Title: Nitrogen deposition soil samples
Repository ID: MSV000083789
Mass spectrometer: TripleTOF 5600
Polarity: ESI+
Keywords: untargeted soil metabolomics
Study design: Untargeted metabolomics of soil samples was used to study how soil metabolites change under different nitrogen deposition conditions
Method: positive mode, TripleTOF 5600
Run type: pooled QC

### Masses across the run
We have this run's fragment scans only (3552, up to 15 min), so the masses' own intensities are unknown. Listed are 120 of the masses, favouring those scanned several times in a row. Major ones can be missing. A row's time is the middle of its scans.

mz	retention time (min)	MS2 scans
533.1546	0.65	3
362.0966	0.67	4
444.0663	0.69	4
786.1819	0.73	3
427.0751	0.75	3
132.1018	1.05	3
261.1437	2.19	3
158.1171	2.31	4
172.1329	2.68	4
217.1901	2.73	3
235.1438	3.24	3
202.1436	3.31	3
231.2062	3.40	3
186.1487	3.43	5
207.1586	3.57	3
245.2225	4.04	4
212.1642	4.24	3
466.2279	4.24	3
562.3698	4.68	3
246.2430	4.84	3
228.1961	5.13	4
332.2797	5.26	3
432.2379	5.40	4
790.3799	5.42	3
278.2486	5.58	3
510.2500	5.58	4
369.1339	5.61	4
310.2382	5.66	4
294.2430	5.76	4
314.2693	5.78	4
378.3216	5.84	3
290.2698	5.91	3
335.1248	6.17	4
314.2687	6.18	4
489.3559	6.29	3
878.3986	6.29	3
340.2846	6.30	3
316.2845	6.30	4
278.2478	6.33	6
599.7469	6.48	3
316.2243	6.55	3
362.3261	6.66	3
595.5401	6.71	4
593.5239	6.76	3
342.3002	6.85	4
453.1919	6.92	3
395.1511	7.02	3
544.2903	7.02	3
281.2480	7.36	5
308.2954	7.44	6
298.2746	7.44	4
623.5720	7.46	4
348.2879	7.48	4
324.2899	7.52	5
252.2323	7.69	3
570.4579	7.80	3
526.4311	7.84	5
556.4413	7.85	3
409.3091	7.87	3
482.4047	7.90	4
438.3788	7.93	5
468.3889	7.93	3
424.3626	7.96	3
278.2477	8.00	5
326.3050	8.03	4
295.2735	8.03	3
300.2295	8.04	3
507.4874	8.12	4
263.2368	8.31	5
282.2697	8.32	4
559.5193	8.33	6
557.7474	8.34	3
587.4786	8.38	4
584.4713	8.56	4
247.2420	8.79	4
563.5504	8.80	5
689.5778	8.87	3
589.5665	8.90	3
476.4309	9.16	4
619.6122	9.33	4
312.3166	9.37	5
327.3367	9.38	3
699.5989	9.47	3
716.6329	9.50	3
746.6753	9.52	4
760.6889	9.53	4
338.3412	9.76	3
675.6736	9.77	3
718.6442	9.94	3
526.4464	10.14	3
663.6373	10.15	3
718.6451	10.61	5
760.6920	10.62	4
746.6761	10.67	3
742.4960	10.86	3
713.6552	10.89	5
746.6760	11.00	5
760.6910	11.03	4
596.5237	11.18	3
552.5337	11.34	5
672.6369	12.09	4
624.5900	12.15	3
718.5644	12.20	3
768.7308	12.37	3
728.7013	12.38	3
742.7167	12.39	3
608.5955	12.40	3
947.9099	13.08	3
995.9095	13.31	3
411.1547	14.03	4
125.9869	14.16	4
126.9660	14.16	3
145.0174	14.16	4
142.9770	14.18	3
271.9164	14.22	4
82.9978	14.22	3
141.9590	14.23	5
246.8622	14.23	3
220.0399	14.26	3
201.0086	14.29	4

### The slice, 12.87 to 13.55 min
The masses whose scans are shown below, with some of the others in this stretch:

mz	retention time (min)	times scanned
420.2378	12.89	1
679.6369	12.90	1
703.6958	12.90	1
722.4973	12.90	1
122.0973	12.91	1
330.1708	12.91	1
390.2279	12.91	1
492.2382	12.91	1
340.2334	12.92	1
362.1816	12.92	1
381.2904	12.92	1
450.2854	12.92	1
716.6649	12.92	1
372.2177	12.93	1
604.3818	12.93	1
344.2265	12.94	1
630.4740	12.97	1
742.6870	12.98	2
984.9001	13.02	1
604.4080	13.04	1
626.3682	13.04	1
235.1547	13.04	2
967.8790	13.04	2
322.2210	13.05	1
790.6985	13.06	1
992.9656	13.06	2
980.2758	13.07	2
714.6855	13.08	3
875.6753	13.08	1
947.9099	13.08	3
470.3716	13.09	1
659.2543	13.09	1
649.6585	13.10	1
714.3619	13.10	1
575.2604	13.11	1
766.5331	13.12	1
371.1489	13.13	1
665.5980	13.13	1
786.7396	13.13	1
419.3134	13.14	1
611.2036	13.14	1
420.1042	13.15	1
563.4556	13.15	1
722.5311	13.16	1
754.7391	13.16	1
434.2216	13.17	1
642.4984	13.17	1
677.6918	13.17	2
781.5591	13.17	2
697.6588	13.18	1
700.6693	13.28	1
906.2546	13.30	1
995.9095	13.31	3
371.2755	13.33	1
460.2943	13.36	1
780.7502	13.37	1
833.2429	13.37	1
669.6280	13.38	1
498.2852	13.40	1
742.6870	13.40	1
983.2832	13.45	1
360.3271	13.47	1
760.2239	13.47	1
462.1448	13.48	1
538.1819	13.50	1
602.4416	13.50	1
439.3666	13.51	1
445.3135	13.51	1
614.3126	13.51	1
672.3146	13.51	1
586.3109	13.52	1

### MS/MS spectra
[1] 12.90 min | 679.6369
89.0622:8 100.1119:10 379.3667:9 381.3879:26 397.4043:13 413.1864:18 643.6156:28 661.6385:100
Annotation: Precursor loses 2 H2O to 643.6156. By mass alone: 100.1119 C6H14N+. No confident formula. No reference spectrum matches.

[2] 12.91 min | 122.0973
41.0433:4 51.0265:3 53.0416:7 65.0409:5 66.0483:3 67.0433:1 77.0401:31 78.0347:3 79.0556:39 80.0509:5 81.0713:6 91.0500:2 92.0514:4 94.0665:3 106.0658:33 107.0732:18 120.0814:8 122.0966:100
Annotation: Likely formula C8H11N ([M+H]+, ion C8H12N+). Estimated probability 0.99. Likely class: Pyridines and derivatives.
Peak formulas, by exact mass:
  77.0401 = C6H5+ (loss of C2H7N)
  78.0347 = C5H4N+ (loss of C3H8)
  79.0556 = C6H7+ (loss of C2H5N)
  80.0509 = C5H6N+ (loss of C3H6)
  81.0713 = C6H9+ (loss of C2H3N)
  94.0665 = C6H8N+ (loss of C2H4)
  106.0658 = C7H8N+ (loss of CH4)
  122.0966 = precursor
Structure candidates for C8H11N [M+H]+, most likely first:
  2,4,6-Trimethylpyridine, Cc1cc(C)nc(C)c1 0.15
  2,3,6-trimethylpyridine, Cc1ccc(C)c(C)n1 0.06
  2,3,5-Trimethylpyridine, Cc1cnc(C)c(C)c1 0.04
  none of these 0.75

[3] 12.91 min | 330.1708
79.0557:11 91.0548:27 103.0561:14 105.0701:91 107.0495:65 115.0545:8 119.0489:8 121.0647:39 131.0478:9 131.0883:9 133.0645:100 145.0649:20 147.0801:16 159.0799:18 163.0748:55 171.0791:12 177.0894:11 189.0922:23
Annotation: Tentative: 2,2`-{Methylenebis[(4,1-phenylene)oxymethylene]}bis(oxirane) (C19H20O4, [M+NH4]+), c1cc(OCC2CO2)ccc1Cc1ccc(OCC2CO2)cc1, or a close isomer.
Peak formulas, by exact mass:
  79.0557 = C6H7+
  91.0548 = C7H7+
  107.0495 = C7H7O+
  115.0545 = C9H7+
  121.0647 = C8H9O+
  133.0645 = C9H9O+ (loss of C10H15NO3)
  145.0649 = C10H9O+ (loss of C9H15NO3)
  147.0801 = C10H11O+ (loss of C9H13NO3)
  159.0799 = C11H11O+ (loss of C8H13NO3)
  163.0748 = C10H11O2+ (loss of C9H13NO2)
  171.0791 = C12H11O+ (loss of C7H13NO3)
  189.0922 = C12H13O2+ (loss of C7H11NO2)

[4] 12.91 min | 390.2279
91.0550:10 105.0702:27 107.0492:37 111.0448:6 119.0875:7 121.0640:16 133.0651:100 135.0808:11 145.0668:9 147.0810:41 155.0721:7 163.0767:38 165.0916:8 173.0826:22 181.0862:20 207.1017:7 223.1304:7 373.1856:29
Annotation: Composition C22H32NO5+; not identified further. Estimated probability 0.99.
Peak formulas, by exact mass:
  91.0550 = C7H7+
  105.0702 = C8H9+
  107.0492 = C7H7O+
  111.0448 = C6H7O2+
  121.0640 = C8H9O+
  133.0651 = C9H9O+
  135.0808 = C9H11O+
  147.0810 = C10H11O+
  163.0767 = C10H11O2+
  165.0916 = C10H13O2+
  173.0826 = C8H13O4+
  181.0862 = C10H13O3+
  207.1017 = C12H15O3+ (loss of C10H17NO2)

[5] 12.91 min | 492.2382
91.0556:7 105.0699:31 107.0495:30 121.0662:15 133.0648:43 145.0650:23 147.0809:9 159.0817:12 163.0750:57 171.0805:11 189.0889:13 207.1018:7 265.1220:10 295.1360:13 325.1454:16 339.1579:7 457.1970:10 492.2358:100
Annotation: Composition C29H34NO6+; not identified further. Estimated probability 0.99.
Peak formulas, by exact mass:
  91.0556 = C7H7+
  105.0699 = C8H9+
  107.0495 = C7H7O+
  121.0662 = C8H9O+
  133.0648 = C9H9O+
  145.0650 = C10H9O+
  147.0809 = C10H11O+
  159.0817 = C11H11O+
  163.0750 = C10H11O2+
  171.0805 = C12H11O+
  207.1018 = C12H15O3+
  265.1220 = C18H17O2+
  325.1454 = C20H21O4+ (loss of C9H13NO2)
  339.1579 = C21H23O4+ (loss of C8H11NO2)
  457.1970 = C29H29O5+ (loss of H2O + NH3)
  492.2358 = precursor

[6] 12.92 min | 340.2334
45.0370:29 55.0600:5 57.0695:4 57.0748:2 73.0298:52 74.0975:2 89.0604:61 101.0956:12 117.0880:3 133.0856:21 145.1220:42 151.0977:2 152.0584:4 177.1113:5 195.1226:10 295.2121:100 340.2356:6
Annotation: Likely formula C15H30O7 ([M+NH4]+, ion C15H34NO7+). Estimated probability 0.92.
Peak formulas, by exact mass:
  73.0298 = C3H5O2+
  89.0604 = C4H9O2+
  101.0956 = C6H13O+
  133.0856 = C6H13O3+
  145.1220 = C8H17O2+ (loss of C7H17NO5)
  177.1113 = C8H17O4+ (loss of C7H17NO3)
  195.1226 = C8H19O5+ (loss of C7H15NO2)
  295.2121 = C14H31O6+ (loss of CH3NO)
  340.2356 = precursor
Structure candidates for C15H30O7 [M+NH4]+, most likely first:
  CCCCOCCOCCOCCOCCOCCOC=O (in silico) 0.23
  none of these 0.77

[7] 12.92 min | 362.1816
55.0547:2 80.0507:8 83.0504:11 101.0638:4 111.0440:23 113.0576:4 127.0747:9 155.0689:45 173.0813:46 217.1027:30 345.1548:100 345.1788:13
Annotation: Likely formula C16H24O8 ([M+NH4]+, ion C16H28NO8+). Estimated probability 0.98. Likely class: Carboxylic acids and derivatives.
Peak formulas, by exact mass:
  83.0504 = C5H7O+
  111.0440 = C6H7O2+
  127.0747 = C7H11O2+
  155.0689 = C8H11O3+
  173.0813 = C8H13O4+ (loss of C8H15NO4)
  345.1548 = C16H25O8+ (loss of NH3)
Structure candidates for C16H24O8 [M+NH4]+, most likely first:
  1,4,11,14-tetraoxacycloicosane-5,10,15,20-tetrone, O=C1CCCCC(=O)OCCOC(=O)CCCCC(=O)OCCO1 0.33
  1,6,11,16-tetraoxacycloicosane-2,5,12,15-tetrone, O=C1CCC(=O)OCCCCOC(=O)CCC(=O)OCCCCO1 0.03
  none of these 0.64

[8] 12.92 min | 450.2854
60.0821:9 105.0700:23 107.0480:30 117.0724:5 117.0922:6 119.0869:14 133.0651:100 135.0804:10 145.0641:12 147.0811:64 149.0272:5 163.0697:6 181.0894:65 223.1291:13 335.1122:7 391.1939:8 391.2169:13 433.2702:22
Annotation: Composition C25H40NO6+; not identified further. Estimated probability 0.99.
Peak formulas, by exact mass:
  105.0700 = C8H9+
  107.0480 = C7H7O+
  117.0922 = C6H13O2+
  119.0869 = C9H11+
  133.0651 = C9H9O+
  135.0804 = C9H11O+
  145.0641 = C10H9O+
  147.0811 = C10H11O+

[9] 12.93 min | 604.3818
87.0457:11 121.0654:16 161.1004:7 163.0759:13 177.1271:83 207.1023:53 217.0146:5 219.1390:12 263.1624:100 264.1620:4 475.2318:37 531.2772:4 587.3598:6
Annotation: [M+NH4]+ of C34H50O8: Cc1cc(CCC(=O)OCCOCCOCCOC(=O)CCc2cc(C)c(O)c(C(C)(C)C)c2)cc(C(C)(C)C)c1O, or an isomer much like it. Estimated probability 0.96.
Peak formulas, by exact mass:
  87.0457 = C4H7O2+
  121.0654 = C8H9O+
  163.0759 = C10H11O2+
  177.1271 = C12H17O+
  207.1023 = C12H15O3+
  219.1390 = C14H19O2+
  263.1624 = C16H23O3+
  264.1620 = C15H22NO3+
  475.2318 = C26H35O8+ (loss of C8H19N)
  587.3598 = C34H51O8+ (loss of NH3)
Structure candidates for C34H50O8 [M+NH4]+, most likely first:
  Cc1cc(CCC(=O)OCCOCCOCCOC(=O)CCc2cc(C)c(O)c(C(C)(C)C)c2)cc(C(C)(C)C)c1O 0.40
  Cc1cc(O)c(C(C)(C)C)cc1CCC(=O)OCCOCCOCCOC(=O)CCc1cc(C(C)(C)C)c(O)cc1C 0.05
  none of these 0.55

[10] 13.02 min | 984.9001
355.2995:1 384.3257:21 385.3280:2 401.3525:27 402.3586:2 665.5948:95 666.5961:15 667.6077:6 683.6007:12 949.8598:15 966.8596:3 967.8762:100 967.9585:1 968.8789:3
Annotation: Precursor loses NH3 to 967.8762, H2O + NH3 to 949.8598. No confident formula. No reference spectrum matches.

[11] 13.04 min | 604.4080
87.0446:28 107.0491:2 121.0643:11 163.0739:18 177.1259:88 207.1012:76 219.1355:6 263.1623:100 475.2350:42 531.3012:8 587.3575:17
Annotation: Best ion formula, uncertain: C32H54N5O6+. This spectrum alone may not be enough to confirm it. Estimated probability 0.63.
Peak formulas, by exact mass:
  87.0446 = C4H7O2+
  121.0643 = C8H9O+
  207.1012 = C12H15O3+
  219.1355 = C9H19N2O4+

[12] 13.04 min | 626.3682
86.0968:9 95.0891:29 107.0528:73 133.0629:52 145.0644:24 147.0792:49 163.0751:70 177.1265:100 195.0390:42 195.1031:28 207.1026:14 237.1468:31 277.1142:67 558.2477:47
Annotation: Best ion formula, uncertain: C34H53NNaO8+. This ion alone may not settle the call. Estimated probability 0.71.
Peak formulas, by exact mass:
  86.0968 = C5H12N+
  133.0629 = C7H10NaO+
  145.0644 = C10H9O+
  163.0751 = C10H11O2+
  195.1031 = C11H15O3+
  207.1026 = C12H15O3+

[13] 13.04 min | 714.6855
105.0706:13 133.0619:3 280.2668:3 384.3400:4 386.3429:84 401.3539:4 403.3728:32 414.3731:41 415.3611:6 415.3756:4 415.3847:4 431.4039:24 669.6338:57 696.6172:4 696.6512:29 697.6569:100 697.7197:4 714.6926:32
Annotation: Likely formula C46H84N2O2 ([M+NH4]+, ion C46H88N3O2+). Estimated probability 0.73.
Peak formulas, by exact mass:
  105.0706 = C8H9+
  384.3400 = C25H42N3+
  386.3429 = C26H44NO+
  414.3731 = C28H48NO+
  415.3611 = C28H47O2+
  431.4039 = C28H51N2O+
  669.6338 = C44H81N2O2+ (loss of C2H7N)
  697.6569 = C46H85N2O2+ (loss of NH3)
  714.6926 = precursor
Structure candidates for C46H84N2O2 [M+NH4]+, most likely first:
  CCCCCCCCCCCCCCCCCCCC(=O)NCc1cccc(CNC(=O)CCCCCCCCCCCCCCCCC)c1 (in silico) 0.16
  none of these 0.84

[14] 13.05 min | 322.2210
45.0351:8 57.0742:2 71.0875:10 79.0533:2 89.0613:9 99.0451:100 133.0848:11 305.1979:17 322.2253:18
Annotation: Ranked ion formulas (unconfirmed): C15H32NO6+ 0.89. Top candidate: [M+NH4]+ of C15H28O6. Assuming C15H32NO6+: assigned ions: 305.1979 C15H29O6+, 133.0848 C6H13O3+, 99.0451 C5H7O2+, 89.0613 C4H9O2+. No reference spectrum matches.

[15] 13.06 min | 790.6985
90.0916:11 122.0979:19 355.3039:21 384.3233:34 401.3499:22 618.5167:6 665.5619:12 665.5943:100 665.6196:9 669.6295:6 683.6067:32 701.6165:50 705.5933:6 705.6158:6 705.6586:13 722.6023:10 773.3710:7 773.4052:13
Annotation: By mass alone: 122.0979 C8H12N+, 90.0916 C4H12NO+. No confident formula. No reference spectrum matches.

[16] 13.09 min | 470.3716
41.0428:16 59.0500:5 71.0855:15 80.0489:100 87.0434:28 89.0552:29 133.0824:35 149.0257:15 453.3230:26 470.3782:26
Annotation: By mass alone: 87.0434 C4H7O2+, 71.0855 C5H11+. No confident formula. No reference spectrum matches.

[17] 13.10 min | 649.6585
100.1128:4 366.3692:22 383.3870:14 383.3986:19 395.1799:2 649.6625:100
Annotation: Likely formula C42H84N2O2 ([M+H]+, ion C42H85N2O2+). Estimated probability 0.72.
Peak formulas, by exact mass:
  100.1128 = C6H14N+
  383.3870 = C25H51O2+
  383.3986 = C24H51N2O+
  649.6625 = precursor
Structure candidates for C42H84N2O2 [M+H]+, most likely first:
  N-[6-(octadecanoylamino)hexyl]octadecanamide, CCCCCCCCCCCCCCCCCC(=O)NCCCCCCNC(=O)CCCCCCCCCCCCCCCCC 0.44
  N-[(5R)-5-(octadecanoylamino)hexyl]octadecanamide, CCCCCCCCCCCCCCCCCC(=O)NCCCCC(C)NC(=O)CCCCCCCCCCCCCCCCC 0.04
  none of these 0.52

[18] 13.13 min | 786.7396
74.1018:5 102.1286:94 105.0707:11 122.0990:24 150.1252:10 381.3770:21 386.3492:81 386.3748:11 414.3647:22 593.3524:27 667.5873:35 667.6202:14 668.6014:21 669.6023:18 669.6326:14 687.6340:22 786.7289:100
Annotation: By mass alone: 105.0707 C8H9+, 102.1286 C6H16N+. No confident formula. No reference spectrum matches.

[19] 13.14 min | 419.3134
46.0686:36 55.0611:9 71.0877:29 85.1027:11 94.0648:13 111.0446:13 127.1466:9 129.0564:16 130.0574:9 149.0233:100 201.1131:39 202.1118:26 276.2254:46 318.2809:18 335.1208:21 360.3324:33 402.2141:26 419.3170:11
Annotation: Best ion formula, uncertain: C26H43O4+.

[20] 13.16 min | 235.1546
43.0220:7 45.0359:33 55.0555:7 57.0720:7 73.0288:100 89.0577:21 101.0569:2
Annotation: Likely formula C11H22O5 ([M+H]+, ion C11H23O5+). Estimated probability 0.99. Likely class: Carboxylic acids and derivatives.
Peak formulas, by exact mass:
  55.0555 = C4H7+ (loss of C7H16O5)
  73.0288 = C3H5O2+ (loss of C8H18O3)
Structure candidates for C11H22O5 [M+H]+, most likely first:
  2-[2-(2-butoxyethoxy)ethoxy]ethyl formate, CCCCOCCOCCOCCOC=O 0.20
  none of these 0.80

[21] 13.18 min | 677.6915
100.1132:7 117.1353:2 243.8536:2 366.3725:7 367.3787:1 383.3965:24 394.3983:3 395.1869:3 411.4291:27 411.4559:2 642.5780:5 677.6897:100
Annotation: Likely formula C44H88N2O2 ([M+H]+, ion C44H89N2O2+). Estimated probability 0.90.
Peak formulas, by exact mass:
  100.1132 = C6H14N+
  366.3725 = C24H48NO+
  383.3965 = C24H51N2O+
  411.4291 = C26H55N2O+
  411.4559 = C28H59O+
  677.6897 = precursor
Structure candidates for C44H88N2O2 [M+H]+, most likely first:
  CCCCCCCCCCCCCCCCCCCC(=O)NCCCCCCNC(=O)CCCCCCCCCCCCCCCCC (in silico) 0.16
  none of these 0.84

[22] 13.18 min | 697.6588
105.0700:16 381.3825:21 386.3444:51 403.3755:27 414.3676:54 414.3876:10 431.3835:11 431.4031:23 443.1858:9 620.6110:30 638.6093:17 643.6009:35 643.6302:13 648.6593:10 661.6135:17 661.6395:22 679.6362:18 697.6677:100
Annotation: Best ion formula, uncertain: C46H85N2O2+. This ion alone may not settle the call. Estimated probability 0.71.
Peak formulas, by exact mass:
  105.0700 = C8H9+
  381.3825 = C24H49N2O+
  386.3444 = C26H44NO+
  431.4031 = C28H51N2O+
  620.6110 = C44H78N+ (loss of C2H7NO2)
  661.6395 = C46H81N2+ (loss of 2 H2O)
  697.6677 = precursor

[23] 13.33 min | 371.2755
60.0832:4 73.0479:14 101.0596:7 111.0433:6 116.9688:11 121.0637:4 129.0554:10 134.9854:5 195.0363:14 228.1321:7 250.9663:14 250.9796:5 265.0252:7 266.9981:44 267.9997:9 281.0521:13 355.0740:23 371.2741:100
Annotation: Likely siloxane background ion. This scan alone may not settle the call. Estimated probability 0.91.

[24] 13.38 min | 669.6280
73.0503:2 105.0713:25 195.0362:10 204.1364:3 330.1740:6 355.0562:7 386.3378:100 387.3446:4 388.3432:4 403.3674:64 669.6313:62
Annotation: Best ion formula, uncertain: C44H81N2O2+.

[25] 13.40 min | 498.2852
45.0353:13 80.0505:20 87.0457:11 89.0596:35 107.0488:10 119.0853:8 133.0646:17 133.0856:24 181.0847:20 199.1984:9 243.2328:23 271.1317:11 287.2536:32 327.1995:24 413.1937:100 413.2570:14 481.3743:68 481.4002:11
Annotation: By mass alone: 89.0596 C4H9O2+, 87.0457 C4H7O2+, 80.0505 C5H6N+. No confident formula. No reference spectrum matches.

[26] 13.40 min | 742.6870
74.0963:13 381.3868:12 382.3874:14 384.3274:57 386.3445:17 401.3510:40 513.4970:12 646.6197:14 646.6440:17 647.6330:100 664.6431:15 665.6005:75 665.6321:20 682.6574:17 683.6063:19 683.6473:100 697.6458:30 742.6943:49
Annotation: Precursor loses C6H6 to 664.6431. By mass alone: 74.0963 C4H12N+. No confident formula. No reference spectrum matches.

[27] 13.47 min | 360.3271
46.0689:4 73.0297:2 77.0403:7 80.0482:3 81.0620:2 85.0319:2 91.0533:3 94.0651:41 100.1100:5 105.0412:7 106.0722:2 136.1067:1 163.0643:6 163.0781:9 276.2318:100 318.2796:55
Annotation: Likely formula C24H41NO ([M+H]+, ion C24H42NO+). Estimated probability 0.98.
Peak formulas, by exact mass:
  94.0651 = C6H8N+
  276.2318 = C18H30NO+ (loss of C6H12)
  318.2796 = C21H36NO+ (loss of C3H6)
Structure candidates for C24H41NO [M+H]+, most likely first:
  CCCCCCCCCCCC(=O)Nc1c(C(C)C)cccc1C(C)C (in silico) 0.17
  none of these 0.83

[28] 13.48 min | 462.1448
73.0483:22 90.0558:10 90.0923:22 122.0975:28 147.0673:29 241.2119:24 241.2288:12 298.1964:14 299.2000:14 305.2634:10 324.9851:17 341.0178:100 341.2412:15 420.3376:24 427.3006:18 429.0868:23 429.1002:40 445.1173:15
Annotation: Likely siloxane background ion. This scan alone may not settle the call. Estimated probability 0.93.

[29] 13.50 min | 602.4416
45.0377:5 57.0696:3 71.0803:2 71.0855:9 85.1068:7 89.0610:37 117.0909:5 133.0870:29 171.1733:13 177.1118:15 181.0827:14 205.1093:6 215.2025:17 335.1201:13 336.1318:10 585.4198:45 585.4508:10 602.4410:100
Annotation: By mass alone: 89.0610 C4H9O2+, 71.0855 C5H11+, 57.0696 C4H9+. No confident formula. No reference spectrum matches.

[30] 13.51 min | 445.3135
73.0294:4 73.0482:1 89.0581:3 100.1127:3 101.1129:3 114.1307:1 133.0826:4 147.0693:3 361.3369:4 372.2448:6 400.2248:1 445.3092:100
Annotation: By mass alone: 100.1127 C6H14N+, 73.0294 C3H5O2+. No confident formula. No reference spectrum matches.

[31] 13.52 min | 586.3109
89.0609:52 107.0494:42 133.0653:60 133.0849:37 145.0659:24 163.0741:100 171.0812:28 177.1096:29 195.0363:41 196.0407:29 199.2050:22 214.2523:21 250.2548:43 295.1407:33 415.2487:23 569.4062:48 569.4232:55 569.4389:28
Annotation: By mass alone: 89.0609 C4H9O2+. No confident formula. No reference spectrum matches.

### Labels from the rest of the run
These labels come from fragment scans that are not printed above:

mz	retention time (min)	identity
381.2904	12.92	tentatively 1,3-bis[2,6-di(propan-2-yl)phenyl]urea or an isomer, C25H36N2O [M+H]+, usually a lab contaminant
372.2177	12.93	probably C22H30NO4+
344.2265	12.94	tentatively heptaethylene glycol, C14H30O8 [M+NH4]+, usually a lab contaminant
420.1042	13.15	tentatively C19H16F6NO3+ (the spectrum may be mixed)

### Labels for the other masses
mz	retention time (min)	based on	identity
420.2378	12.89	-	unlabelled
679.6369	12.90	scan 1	unlabelled
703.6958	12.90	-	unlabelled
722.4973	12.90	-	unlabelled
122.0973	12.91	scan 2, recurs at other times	probably C8H11N [M+H]+ (perhaps background, or a peak's tail)
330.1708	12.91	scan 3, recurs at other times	tentatively 2,2`-{Methylenebis[(4,1-phenylene)oxymethylene]}bis(oxirane) or an isomer, C19H20O4 [M+NH4]+, usually a lab contaminant (perhaps background, or a peak's tail)
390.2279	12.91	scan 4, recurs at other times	C22H32NO5+ (perhaps background, or a peak's tail)
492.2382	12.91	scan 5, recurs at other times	C29H34NO6+ (perhaps background, or a peak's tail)
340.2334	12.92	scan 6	probably C15H30O7 [M+NH4]+
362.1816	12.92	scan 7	probably C16H24O8 [M+NH4]+
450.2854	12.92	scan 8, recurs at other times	C25H40NO6+ (perhaps background, or a peak's tail)
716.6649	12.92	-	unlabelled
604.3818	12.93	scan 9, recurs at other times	Cc1cc(CCC(=O)OCCOCCOCCOC(=O)CCc2cc(C)c(O)c(C(C)(C)C)c2)cc(C(C)(C)C)c1O or an isomer, C34H50O8 [M+NH4]+, usually a lab contaminant (perhaps background, or a peak's tail)
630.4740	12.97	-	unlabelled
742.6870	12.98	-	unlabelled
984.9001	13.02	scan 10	unlabelled
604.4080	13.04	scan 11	tentatively C32H54N5O6+
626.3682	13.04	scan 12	tentatively C34H53NNaO8+
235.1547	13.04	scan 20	probably C11H22O5 [M+H]+
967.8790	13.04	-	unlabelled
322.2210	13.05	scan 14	unlabelled
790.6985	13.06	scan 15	unlabelled
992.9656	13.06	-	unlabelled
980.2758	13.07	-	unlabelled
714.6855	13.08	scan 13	probably C46H84N2O2 [M+NH4]+
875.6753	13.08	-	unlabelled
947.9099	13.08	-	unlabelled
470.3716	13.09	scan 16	unlabelled
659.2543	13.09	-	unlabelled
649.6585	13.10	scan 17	probably C42H84N2O2 [M+H]+
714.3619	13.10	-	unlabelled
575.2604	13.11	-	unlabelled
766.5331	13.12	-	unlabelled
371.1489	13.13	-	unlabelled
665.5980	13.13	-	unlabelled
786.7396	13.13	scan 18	unlabelled
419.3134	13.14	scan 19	tentatively C26H43O4+
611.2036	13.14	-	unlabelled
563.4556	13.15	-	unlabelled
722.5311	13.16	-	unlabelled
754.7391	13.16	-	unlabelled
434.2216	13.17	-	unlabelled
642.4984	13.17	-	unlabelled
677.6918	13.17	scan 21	probably C44H88N2O2 [M+H]+
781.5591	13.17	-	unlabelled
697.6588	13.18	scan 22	tentatively C46H85N2O2+
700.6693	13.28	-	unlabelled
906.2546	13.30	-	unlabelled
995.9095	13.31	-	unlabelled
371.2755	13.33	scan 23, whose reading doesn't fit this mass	unlabelled
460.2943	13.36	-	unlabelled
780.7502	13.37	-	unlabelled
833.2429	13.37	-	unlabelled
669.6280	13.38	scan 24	tentatively C44H81N2O2+
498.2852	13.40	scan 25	unlabelled
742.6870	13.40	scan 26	unlabelled
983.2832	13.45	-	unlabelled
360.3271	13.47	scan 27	probably C24H41NO [M+H]+
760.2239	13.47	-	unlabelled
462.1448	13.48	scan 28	probably a siloxane background ion
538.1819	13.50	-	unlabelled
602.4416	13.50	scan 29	unlabelled
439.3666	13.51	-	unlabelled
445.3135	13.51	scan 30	unlabelled
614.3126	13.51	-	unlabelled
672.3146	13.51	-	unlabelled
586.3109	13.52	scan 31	unlabelled